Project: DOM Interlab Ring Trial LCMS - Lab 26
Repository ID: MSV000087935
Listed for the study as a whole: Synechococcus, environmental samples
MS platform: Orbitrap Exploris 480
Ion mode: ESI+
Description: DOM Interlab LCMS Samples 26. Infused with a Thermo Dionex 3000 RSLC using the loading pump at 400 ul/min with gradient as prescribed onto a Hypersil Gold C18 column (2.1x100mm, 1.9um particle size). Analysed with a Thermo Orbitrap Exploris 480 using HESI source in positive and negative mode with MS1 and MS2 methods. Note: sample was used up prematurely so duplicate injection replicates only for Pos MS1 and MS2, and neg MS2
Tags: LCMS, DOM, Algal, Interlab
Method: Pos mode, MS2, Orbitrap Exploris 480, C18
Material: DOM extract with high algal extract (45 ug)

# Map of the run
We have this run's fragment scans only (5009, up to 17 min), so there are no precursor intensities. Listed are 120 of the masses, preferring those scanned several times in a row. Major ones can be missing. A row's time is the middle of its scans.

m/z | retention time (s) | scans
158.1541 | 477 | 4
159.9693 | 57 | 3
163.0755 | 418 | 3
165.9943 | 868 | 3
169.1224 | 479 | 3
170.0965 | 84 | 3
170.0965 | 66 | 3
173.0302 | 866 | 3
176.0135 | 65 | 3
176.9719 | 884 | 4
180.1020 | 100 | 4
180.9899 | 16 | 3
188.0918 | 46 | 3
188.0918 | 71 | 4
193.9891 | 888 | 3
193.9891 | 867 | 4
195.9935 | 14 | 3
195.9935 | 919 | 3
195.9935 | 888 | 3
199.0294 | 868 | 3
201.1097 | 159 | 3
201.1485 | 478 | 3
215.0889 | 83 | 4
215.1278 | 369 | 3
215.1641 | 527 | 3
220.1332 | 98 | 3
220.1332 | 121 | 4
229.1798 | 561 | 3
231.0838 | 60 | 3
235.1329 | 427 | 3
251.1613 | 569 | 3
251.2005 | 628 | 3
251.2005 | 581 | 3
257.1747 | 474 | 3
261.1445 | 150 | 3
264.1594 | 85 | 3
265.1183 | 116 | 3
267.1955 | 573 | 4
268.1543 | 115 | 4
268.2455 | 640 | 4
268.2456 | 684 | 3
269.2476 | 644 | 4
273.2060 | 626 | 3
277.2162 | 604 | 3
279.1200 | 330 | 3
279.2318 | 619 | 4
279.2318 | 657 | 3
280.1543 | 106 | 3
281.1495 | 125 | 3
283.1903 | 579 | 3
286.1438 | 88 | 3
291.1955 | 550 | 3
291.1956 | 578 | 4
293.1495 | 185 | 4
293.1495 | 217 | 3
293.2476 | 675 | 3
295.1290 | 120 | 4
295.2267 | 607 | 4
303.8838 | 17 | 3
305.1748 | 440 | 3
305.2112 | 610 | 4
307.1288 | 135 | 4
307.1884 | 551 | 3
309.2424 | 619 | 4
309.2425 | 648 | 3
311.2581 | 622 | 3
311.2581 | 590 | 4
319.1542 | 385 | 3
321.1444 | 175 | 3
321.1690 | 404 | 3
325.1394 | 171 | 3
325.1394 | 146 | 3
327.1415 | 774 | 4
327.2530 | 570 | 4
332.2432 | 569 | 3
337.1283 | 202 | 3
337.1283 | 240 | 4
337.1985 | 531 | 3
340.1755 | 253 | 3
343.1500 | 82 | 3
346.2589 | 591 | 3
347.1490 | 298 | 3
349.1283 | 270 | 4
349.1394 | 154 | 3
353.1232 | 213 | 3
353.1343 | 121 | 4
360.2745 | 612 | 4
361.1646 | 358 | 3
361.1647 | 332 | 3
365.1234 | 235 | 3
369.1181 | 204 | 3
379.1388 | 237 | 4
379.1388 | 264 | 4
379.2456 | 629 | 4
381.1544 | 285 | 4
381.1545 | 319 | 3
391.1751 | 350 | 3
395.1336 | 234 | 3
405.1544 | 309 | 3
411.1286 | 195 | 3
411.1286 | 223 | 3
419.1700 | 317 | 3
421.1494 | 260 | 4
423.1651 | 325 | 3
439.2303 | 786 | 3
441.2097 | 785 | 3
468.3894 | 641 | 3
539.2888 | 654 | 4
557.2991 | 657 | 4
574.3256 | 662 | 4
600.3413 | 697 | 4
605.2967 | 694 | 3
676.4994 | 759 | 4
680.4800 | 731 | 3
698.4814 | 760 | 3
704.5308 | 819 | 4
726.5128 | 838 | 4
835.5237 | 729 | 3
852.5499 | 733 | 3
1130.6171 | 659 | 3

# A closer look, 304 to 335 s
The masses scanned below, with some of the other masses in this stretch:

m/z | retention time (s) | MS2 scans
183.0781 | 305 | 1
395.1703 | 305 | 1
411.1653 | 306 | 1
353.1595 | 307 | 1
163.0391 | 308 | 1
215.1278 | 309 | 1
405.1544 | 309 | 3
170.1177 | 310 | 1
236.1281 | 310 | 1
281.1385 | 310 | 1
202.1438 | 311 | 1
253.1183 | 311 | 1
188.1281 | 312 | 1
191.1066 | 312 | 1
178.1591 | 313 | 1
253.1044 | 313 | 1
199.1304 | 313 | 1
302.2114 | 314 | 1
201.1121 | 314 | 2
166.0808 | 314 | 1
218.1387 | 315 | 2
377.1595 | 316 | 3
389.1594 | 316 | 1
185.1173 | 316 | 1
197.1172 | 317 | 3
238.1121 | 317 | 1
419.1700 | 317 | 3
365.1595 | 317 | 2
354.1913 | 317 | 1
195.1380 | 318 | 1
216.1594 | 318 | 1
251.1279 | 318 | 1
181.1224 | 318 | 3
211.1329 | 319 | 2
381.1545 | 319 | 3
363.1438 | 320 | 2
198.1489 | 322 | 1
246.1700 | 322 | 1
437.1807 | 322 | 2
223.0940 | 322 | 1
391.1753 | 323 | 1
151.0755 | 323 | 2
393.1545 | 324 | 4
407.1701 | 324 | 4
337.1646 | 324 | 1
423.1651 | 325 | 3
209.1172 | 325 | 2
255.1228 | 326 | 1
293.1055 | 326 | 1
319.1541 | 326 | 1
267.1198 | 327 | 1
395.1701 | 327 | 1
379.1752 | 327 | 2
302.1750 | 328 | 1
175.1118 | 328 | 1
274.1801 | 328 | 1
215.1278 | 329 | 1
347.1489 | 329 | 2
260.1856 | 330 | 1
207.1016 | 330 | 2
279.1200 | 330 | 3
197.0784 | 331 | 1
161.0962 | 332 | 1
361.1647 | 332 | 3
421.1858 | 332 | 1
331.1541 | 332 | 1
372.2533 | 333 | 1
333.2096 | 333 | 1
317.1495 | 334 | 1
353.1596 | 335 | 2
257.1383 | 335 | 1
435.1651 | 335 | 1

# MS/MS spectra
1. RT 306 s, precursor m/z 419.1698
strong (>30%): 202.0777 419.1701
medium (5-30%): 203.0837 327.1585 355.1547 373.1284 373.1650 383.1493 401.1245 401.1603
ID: C22H27O8+; most likely C22H26O8 as [M+H]+. No structure assigned.
Annotated peaks:
  419.1701 C22H27O8+ precursor
  401.1603 C22H25O7+ loss of H2O
  383.1493 C22H23O6+ loss of 2 H2O
  373.1650 C21H25O6+ loss of CH2O2
  373.1284 C20H21O7+ loss of C2H6O
  355.1547 C21H23O5+ loss of CH2O2 + H2O
  327.1585 C20H23O4+ loss of C2H4O4

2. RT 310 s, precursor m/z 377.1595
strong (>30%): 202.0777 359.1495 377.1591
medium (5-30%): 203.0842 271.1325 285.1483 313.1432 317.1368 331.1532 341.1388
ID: Composition C20H25O7+; not identified further.
Annotated peaks:
  377.1591 C20H25O7+ precursor
  359.1495 C20H23O6+ loss of H2O
  341.1388 C20H21O5+ loss of 2 H2O
  331.1532 C19H23O5+ loss of CH2O2
  313.1432 C19H21O4+ loss of CH2O2 + H2O
  285.1483 C18H21O3+ loss of C2H4O4
  271.1325 C17H19O3+ loss of C3H6O4

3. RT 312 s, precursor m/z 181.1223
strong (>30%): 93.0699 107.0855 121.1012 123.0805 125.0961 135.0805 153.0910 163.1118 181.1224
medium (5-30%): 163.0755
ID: Composition C11H17O2+; not identified further.
Annotated peaks:
  181.1224 C11H17O2+ precursor
  163.1118 C11H15O+ loss of H2O
  153.0910 C9H13O2+ loss of C2H4
  135.0805 C9H11O+ loss of C2H6O
  125.0961 C8H13O+ loss of C3H4O
  107.0855 C8H11+ loss of C3H6O2
  93.0699 C7H9+ loss of C4H8O2

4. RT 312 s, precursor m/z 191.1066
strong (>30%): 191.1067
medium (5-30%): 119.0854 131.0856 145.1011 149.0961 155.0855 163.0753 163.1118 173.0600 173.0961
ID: Composition C12H15O2+; not identified further.
Annotated peaks:
  191.1067 C12H15O2+ precursor
  173.0961 C12H13O+ loss of H2O
  163.1118 C11H15O+ loss of CO
  163.0753 C10H11O2+ loss of C2H4
  155.0855 C12H11+ loss of 2 H2O
  149.0961 C10H13O+ loss of C2H2O
  145.1011 C11H13+ loss of CH2O2
  131.0856 C10H11+ loss of C2H4O2
  119.0854 C9H11+ loss of C3H4O2

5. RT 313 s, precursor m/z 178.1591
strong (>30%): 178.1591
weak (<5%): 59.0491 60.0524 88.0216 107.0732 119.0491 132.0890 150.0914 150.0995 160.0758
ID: Composition C12H20N+; not identified further. This scan alone may not settle the call.

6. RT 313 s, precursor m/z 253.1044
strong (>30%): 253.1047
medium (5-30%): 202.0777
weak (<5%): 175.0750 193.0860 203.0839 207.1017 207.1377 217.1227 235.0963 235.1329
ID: Composition C11H18NaO5+; not identified further. Another ion of the same compound would help confirm this.

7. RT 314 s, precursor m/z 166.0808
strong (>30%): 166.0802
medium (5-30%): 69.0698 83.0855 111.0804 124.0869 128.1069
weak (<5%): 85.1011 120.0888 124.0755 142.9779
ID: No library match. No formula scored well.

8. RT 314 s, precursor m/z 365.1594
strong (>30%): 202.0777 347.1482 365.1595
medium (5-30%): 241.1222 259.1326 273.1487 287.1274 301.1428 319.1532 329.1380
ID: C19H25O7+; most likely C19H24O7 as [M+H]+. No structure assigned.
Annotated peaks:
  365.1595 C19H25O7+ precursor
  347.1482 C19H23O6+ loss of H2O
  329.1380 C19H21O5+ loss of 2 H2O
  319.1532 C18H23O5+ loss of CH2O2
  301.1428 C18H21O4+ loss of CH2O2 + H2O
  287.1274 C17H19O4+ loss of C2H6O3
  273.1487 C17H21O3+ loss of C2H4O4
  259.1326 C16H19O3+ loss of C3H6O4
  241.1222 C16H17O2+ loss of C3H8O5

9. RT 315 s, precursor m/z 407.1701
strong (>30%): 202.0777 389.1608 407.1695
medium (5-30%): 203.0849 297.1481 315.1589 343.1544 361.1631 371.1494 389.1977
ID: C21H27O8+; most likely C21H26O8 as [M+H]+. No structure assigned.
Annotated peaks:
  407.1695 C21H27O8+ precursor
  371.1494 C21H23O6+ loss of 2 H2O
  343.1544 C20H23O5+ loss of CH2O2 + H2O
  315.1589 C19H23O4+ loss of C2H4O4
  297.1481 C19H21O3+ loss of C2H6O5

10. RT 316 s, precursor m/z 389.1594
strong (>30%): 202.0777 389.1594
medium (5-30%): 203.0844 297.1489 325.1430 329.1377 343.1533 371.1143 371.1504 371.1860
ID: Composition C21H25O7+; not identified further.
Annotated peaks:
  389.1594 C21H25O7+ precursor
  343.1533 C20H23O5+ loss of CH2O2
  329.1377 C19H21O5+ loss of C2H4O2
  325.1430 C20H21O4+ loss of CH2O2 + H2O
  297.1489 C19H21O3+ loss of C2H4O4

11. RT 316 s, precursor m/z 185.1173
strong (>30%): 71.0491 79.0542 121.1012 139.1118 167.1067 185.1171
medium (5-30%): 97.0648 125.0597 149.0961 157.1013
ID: Composition C10H17O3+; not identified further.
Annotated peaks:
  185.1171 C10H17O3+ precursor
  167.1067 C10H15O2+ loss of H2O
  149.0961 C10H13O+ loss of 2 H2O
  139.1118 C9H15O+ loss of CH2O2
  125.0597 C7H9O2+ loss of C3H8O
  97.0648 C6H9O+ loss of C4H8O2
  79.0542 C6H7+ loss of C4H10O3
  71.0491 C4H7O+ loss of C6H10O2

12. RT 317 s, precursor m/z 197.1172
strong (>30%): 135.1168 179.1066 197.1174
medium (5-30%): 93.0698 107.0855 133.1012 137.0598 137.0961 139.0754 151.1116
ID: C11H16O3, [M+H]+: Loliolide or an isomer (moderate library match). O1C(=O)C=C2C(C)(C)CC(O)CC12C. Belongs to Benzofurans.
Annotated peaks:
  197.1174 C11H17O3+ precursor
  179.1066 C11H15O2+ loss of H2O
  151.1116 C10H15O+ loss of CH2O2
  137.0961 C9H13O+ loss of C2H4O2
  137.0598 C8H9O2+ loss of C3H8O
  135.1168 C10H15+ loss of CH2O3
  133.1012 C10H13+ loss of CH2O2 + H2O
  107.0855 C8H11+ loss of C3H6O3
  93.0698 C7H9+ loss of C4H8O3

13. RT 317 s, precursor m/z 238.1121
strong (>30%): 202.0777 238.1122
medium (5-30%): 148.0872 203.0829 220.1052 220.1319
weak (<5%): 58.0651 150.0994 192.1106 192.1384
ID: Ion formula probably C10H16N5S+. This scan alone may not settle the call.

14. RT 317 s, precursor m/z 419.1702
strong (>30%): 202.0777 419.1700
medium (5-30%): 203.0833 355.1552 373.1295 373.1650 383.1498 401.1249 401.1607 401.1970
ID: C22H27O8+; most likely C22H26O8 as [M+H]+. No structure assigned.
Annotated peaks:
  419.1700 C22H27O8+ precursor
  383.1498 C22H23O6+ loss of 2 H2O
  373.1650 C21H25O6+ loss of CH2O2

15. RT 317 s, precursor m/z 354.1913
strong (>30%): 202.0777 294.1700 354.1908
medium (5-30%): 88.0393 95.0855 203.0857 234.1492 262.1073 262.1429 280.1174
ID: Ion formula probably C18H28NO6+.
Annotated peaks:
  354.1908 C18H28NO6+ precursor
  294.1700 C16H24NO4+ loss of C2H4O2
  280.1174 C14H18NO5+ loss of C4H10O
  262.1429 C15H20NO3+ loss of C3H8O3
  234.1492 C14H20NO2+ loss of C4H8O4
  95.0855 C7H11+
  88.0393 C3H6NO2+

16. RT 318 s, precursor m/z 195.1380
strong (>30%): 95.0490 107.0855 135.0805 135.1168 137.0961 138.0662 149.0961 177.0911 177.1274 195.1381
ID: Composition C12H19O2+; not identified further.
Annotated peaks:
  195.1381 C12H19O2+ precursor
  177.1274 C12H17O+ loss of H2O
  149.0961 C10H13O+ loss of C2H6O
  137.0961 C9H13O+ loss of C3H6O
  135.1168 C10H15+ loss of C2H4O2
  135.0805 C9H11O+ loss of C3H8O
  107.0855 C8H11+ loss of C4H8O2
  95.0490 C6H7O+ loss of C6H12O

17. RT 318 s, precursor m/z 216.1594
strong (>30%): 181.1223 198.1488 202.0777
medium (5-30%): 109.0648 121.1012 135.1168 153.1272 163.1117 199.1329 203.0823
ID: Composition C11H22NO3+; not identified further. Another ion of the same compound would help confirm this.
Annotated peaks:
  199.1329 C11H19O3+ loss of NH3
  198.1488 C11H20NO2+ loss of H2O
  181.1223 C11H17O2+ loss of H2O + NH3
  163.1117 C11H15O+ loss of 2 H2O + NH3
  153.1272 C10H17O+ loss of CH5NO2
  135.1168 C10H15+
  109.0648 C7H9O+

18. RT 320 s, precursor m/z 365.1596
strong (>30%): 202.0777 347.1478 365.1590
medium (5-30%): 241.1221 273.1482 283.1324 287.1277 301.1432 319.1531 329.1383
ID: C19H25O7+; most likely C19H24O7 as [M+H]+. No structure assigned.
Annotated peaks:
  365.1590 C19H25O7+ precursor
  329.1383 C19H21O5+ loss of 2 H2O
  319.1531 C18H23O5+ loss of CH2O2
  301.1432 C18H21O4+ loss of CH2O2 + H2O
  287.1277 C17H19O4+ loss of C2H6O3
  283.1324 C18H19O3+
  273.1482 C17H21O3+ loss of C2H4O4
  241.1221 C16H17O2+ loss of C3H8O5

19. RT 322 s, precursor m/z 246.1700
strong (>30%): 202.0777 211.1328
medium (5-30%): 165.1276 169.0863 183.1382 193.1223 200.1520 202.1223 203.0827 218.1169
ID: Ion formula probably C12H24NO4+. The call may need more than this one scan.

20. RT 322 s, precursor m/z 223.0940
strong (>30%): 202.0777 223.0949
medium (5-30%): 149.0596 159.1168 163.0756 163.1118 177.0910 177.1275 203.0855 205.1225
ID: C10H16NaO4+; most likely C10H16O4 as [M+Na]+. No structure assigned.

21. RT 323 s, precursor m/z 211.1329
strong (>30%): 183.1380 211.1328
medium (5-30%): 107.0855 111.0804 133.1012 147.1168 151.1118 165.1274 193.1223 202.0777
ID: Composition C12H19O3+; not identified further.
Annotated peaks:
  211.1328 C12H19O3+ precursor
  193.1223 C12H17O2+ loss of H2O
  183.1380 C11H19O2+ loss of CO
  165.1274 C11H17O+ loss of CH2O2
  151.1118 C10H15O+ loss of C2H4O2
  147.1168 C11H15+ loss of CH2O2 + H2O
  133.1012 C10H13+ loss of C2H6O3
  111.0804 C7H11O+ loss of C5H8O2
  107.0855 C8H11+ loss of C4H8O3

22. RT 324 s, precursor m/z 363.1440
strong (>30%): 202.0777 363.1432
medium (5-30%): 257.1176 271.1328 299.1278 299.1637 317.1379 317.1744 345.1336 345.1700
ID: Composition C19H23O7+; not identified further.
Annotated peaks:
  363.1432 C19H23O7+ precursor
  345.1336 C19H21O6+ loss of H2O
  317.1379 C18H21O5+ loss of CH2O2
  299.1278 C18H19O4+ loss of CH2O2 + H2O
  271.1328 C17H19O3+ loss of C2H4O4
  257.1176 C16H17O3+ loss of C3H6O4

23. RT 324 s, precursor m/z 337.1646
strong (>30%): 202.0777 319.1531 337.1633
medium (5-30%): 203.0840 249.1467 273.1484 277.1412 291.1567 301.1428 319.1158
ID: C18H25O6+; most likely C18H24O6 as [M+H]+. No structure assigned.
Possible structures for C18H24O6 [M+H]+ (probability):
  20% Dihydrotetrodecamycin, CC1OC(=O)C2=C1OC1C(O)C3(O)CCCCC3C(C)(C2=O)C1C
  4% CCCC1C2=C(CCC3=C(CC1CC)C(=O)OC3O)C(O)OC2=O
  76% other
Annotated peaks:
  337.1633 C18H25O6+ precursor
  319.1531 C18H23O5+ loss of H2O
  301.1428 C18H21O4+ loss of 2 H2O
  273.1484 C17H21O3+ loss of CH2O2 + H2O

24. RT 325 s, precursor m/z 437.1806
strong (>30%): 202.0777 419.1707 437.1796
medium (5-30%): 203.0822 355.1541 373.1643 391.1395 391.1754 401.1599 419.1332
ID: Composition C22H29O9+; not identified further.
Annotated peaks:
  437.1796 C22H29O9+ precursor
  419.1707 C22H27O8+ loss of H2O
  401.1599 C22H25O7+ loss of 2 H2O
  391.1754 C21H27O7+ loss of CH2O2
  391.1395 C20H23O8+ loss of C2H6O
  373.1643 C21H25O6+ loss of CH2O2 + H2O
  355.1541 C21H23O5+

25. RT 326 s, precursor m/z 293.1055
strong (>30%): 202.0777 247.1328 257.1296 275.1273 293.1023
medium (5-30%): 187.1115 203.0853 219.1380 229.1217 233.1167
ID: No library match. No formula scored well. Precursor loses HCl to 257.1296.

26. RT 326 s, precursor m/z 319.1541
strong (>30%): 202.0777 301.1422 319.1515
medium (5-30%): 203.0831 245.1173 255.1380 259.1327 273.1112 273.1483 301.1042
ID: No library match. No formula scored well. Precursor loses CH2O2 to 273.1483, C2H6O to 273.1112, C2H4O2 to 259.1327, CH2O2 + H2O to 255.1380.

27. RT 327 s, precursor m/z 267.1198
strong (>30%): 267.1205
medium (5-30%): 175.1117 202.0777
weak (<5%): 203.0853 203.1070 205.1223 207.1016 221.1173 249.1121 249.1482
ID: Ion formula probably C12H20NaO5+. Another ion of the same compound would help confirm this.

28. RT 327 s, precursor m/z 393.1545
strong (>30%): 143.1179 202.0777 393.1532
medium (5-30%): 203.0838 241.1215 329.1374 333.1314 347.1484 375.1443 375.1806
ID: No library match. No formula scored well. Precursor loses H2O to 375.1443, CH2O2 to 347.1484, CH2O2 + H2O to 329.1374. Fragments with one fitting formula: 143.1179 C7H15N2O+.

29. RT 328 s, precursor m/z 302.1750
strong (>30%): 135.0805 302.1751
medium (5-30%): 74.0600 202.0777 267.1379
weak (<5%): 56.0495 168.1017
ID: Likely 4-[2-[4-(3-amino-2-hydroxypropoxy)phenyl]propan-2-yl]phenol, CC(C)(c1ccc(O)cc1)c1ccc(OCC(O)CN)cc1 (C18H23NO3, [M+H]+). Class: Benzene and substituted derivatives.
Possible structures for C18H23NO3 [M+H]+ (probability):
  73% 4-[2-[4-(3-amino-2-hydroxypropoxy)phenyl]propan-2-yl]phenol, CC(C)(c1ccc(O)cc1)c1ccc(OCC(O)CN)cc1
  27% other
Annotated peaks:
  302.1751 C18H24NO3+ precursor
  267.1379 C18H19O2+ loss of H2O + NH3
  135.0805 C9H11O+ from *C(C)(C)c1ccc(O)cc1
  74.0600 C3H8NO+
  56.0495 C3H6N+

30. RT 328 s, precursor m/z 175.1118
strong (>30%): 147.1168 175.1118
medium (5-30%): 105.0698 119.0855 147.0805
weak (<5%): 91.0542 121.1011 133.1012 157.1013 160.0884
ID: Composition C12H15O+; not identified further.
Annotated peaks:
  175.1118 C12H15O+ precursor
  157.1013 C12H13+ loss of H2O
  147.1168 C11H15+ loss of CO
  147.0805 C10H11O+ loss of C2H4
  133.1012 C10H13+ loss of C2H2O
  119.0855 C9H11+ loss of C3H4O
  105.0698 C8H9+ loss of C4H6O
  91.0542 C7H7+ loss of C5H8O

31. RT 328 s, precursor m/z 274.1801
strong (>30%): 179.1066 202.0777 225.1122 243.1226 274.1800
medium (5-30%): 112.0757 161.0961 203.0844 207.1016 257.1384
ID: Ion formula probably C17H24NO2+.

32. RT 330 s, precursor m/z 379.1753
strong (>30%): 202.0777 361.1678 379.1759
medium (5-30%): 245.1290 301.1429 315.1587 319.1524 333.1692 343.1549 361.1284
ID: C20H27O7+; most likely C20H26O7 as [M+H]+. No structure assigned.
Annotated peaks:
  379.1759 C20H27O7+ precursor
  343.1549 C20H23O5+ loss of 2 H2O
  333.1692 C19H25O5+ loss of CH2O2
  315.1587 C19H23O4+ loss of CH2O2 + H2O
  301.1429 C18H21O4+ loss of C2H6O3

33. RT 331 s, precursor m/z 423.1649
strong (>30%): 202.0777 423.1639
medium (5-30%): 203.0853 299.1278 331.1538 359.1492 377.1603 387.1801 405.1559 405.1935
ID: C21H27O9+; most likely C21H26O9 as [M+H]+. No structure assigned.
Annotated peaks:
  423.1639 C21H27O9+ precursor
  377.1603 C20H25O7+ loss of CH2O2
  359.1492 C20H23O6+ loss of CH2O2 + H2O
  331.1538 C19H23O5+ loss of C2H4O4
  299.1278 C18H19O4+ loss of C3H8O5

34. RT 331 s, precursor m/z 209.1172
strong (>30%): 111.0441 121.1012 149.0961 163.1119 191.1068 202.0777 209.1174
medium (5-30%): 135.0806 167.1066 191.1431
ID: Composition C12H17O3+; not identified further.
Annotated peaks:
  209.1174 C12H17O3+ precursor
  191.1068 C12H15O2+ loss of H2O
  167.1066 C10H15O2+ loss of C2H2O
  163.1119 C11H15O+ loss of CH2O2
  149.0961 C10H13O+ loss of C2H4O2
  135.0806 C9H11O+ loss of C3H6O2
  111.0441 C6H7O2+ loss of C6H10O

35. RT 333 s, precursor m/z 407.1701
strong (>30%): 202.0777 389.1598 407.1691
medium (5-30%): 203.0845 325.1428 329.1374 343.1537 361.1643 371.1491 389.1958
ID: C21H27O8+; most likely C21H26O8 as [M+H]+. No structure assigned.
Annotated peaks:
  407.1691 C21H27O8+ precursor
  389.1598 C21H25O7+ loss of H2O
  371.1491 C21H23O6+ loss of 2 H2O
  361.1643 C20H25O6+ loss of CH2O2
  343.1537 C20H23O5+ loss of CH2O2 + H2O
  329.1374 C19H21O5+ loss of C2H6O3
  325.1428 C20H21O4+

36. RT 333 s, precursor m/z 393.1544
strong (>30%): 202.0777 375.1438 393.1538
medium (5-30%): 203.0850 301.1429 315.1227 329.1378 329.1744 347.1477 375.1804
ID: C20H25O8+; most likely C20H24O8 as [M+H]+. No structure assigned.
Annotated peaks:
  393.1538 C20H25O8+ precursor
  375.1438 C20H23O7+ loss of H2O
  329.1378 C19H21O5+ loss of CH2O2 + H2O
  315.1227 C18H19O5+ loss of C2H6O3
  301.1429 C18H21O4+ loss of C2H4O4

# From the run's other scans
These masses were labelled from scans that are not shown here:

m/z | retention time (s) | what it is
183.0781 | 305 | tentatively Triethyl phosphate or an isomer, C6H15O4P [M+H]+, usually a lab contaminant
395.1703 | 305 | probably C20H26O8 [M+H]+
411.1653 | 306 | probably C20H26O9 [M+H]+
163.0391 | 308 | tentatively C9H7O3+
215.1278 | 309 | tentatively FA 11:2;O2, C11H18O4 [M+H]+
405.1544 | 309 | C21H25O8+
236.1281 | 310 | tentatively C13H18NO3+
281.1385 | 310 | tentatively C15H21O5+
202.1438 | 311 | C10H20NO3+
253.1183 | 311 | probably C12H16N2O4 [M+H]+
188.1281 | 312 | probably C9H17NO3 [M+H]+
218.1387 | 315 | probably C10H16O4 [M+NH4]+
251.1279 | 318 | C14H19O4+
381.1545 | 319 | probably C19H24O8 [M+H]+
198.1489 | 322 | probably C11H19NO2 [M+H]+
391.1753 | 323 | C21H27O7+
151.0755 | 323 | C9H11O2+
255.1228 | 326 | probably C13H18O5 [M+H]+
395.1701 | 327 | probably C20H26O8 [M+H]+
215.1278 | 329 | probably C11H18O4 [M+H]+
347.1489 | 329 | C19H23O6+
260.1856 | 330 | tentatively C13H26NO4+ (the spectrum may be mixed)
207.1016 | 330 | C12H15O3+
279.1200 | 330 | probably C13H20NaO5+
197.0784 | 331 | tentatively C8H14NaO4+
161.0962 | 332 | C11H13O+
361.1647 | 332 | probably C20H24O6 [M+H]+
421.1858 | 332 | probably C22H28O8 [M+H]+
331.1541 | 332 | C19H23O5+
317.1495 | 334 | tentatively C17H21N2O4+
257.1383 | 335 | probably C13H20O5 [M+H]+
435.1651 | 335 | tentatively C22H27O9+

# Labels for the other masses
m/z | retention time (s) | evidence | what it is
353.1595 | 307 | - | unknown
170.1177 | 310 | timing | probably [M+H-H2O]+ of the molecule that gives 188.1281 (C9H17NO3)
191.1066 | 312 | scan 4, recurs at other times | C12H15O2+ (perhaps background, or a peak's tail)
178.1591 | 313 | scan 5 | probably C12H20N+
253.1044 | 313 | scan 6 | probably C11H18NaO5+
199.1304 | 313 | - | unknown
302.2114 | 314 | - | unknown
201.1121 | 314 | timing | probably [M+H]+ of the molecule that gives 218.1387 (C10H16O4)
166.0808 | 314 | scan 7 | unknown
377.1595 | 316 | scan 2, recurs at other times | C20H25O7+ (perhaps background, or a peak's tail)
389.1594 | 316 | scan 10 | C21H25O7+
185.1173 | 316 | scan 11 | C10H17O3+
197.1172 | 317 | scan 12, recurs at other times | tentatively Loliolide or an isomer, C11H16O3 [M+H]+ (perhaps background, or a peak's tail)
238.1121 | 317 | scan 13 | tentatively C10H16N5S+
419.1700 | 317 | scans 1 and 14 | probably C22H26O8 [M+H]+
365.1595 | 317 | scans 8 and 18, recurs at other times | probably C19H24O7 [M+H]+ (perhaps background, or a peak's tail)
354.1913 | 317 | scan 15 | tentatively C18H28NO6+
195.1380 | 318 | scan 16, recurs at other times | C12H19O2+ (perhaps background, or a peak's tail)
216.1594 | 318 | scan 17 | probably C11H22NO3+
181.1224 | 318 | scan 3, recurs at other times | C11H17O2+ (perhaps background, or a peak's tail)
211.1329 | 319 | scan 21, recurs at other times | C12H19O3+ (perhaps background, or a peak's tail)
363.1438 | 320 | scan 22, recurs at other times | C19H23O7+ (perhaps background, or a peak's tail)
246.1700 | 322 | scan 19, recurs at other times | tentatively C12H24NO4+ (perhaps background, or a peak's tail)
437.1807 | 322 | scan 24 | C22H29O9+
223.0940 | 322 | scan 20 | probably C10H16O4 [M+Na]+
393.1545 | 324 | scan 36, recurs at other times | probably C20H24O8 [M+H]+ (perhaps background, or a peak's tail)
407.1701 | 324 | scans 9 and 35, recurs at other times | probably C21H26O8 [M+H]+ (perhaps background, or a peak's tail)
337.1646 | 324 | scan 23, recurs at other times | probably C18H24O6 [M+H]+ (perhaps background, or a peak's tail)
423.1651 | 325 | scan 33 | probably C21H26O9 [M+H]+
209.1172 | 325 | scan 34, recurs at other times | C12H17O3+ (perhaps background, or a peak's tail)
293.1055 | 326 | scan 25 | unknown
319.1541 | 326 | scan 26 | unknown
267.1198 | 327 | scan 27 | tentatively C12H20NaO5+
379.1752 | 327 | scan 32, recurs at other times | probably C20H26O7 [M+H]+ (perhaps background, or a peak's tail)
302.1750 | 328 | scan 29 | likely 4-[2-[4-(3-amino-2-hydroxypropoxy)phenyl]propan-2-yl]phenol, C18H23NO3 [M+H]+, usually a lab contaminant
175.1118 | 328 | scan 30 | C12H15O+
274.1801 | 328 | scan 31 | tentatively C17H24NO2+
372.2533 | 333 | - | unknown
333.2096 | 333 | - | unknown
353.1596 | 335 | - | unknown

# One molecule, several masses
- At 312 s, 2 masses probably come from one molecule, C9H17NO3: 188.1281 [M+H]+ and 170.1177 [M+H-H2O]+.
- At 315 s, 2 masses probably come from one molecule, C10H16O4: 218.1387 [M+NH4]+ and 201.1121 [M+H]+.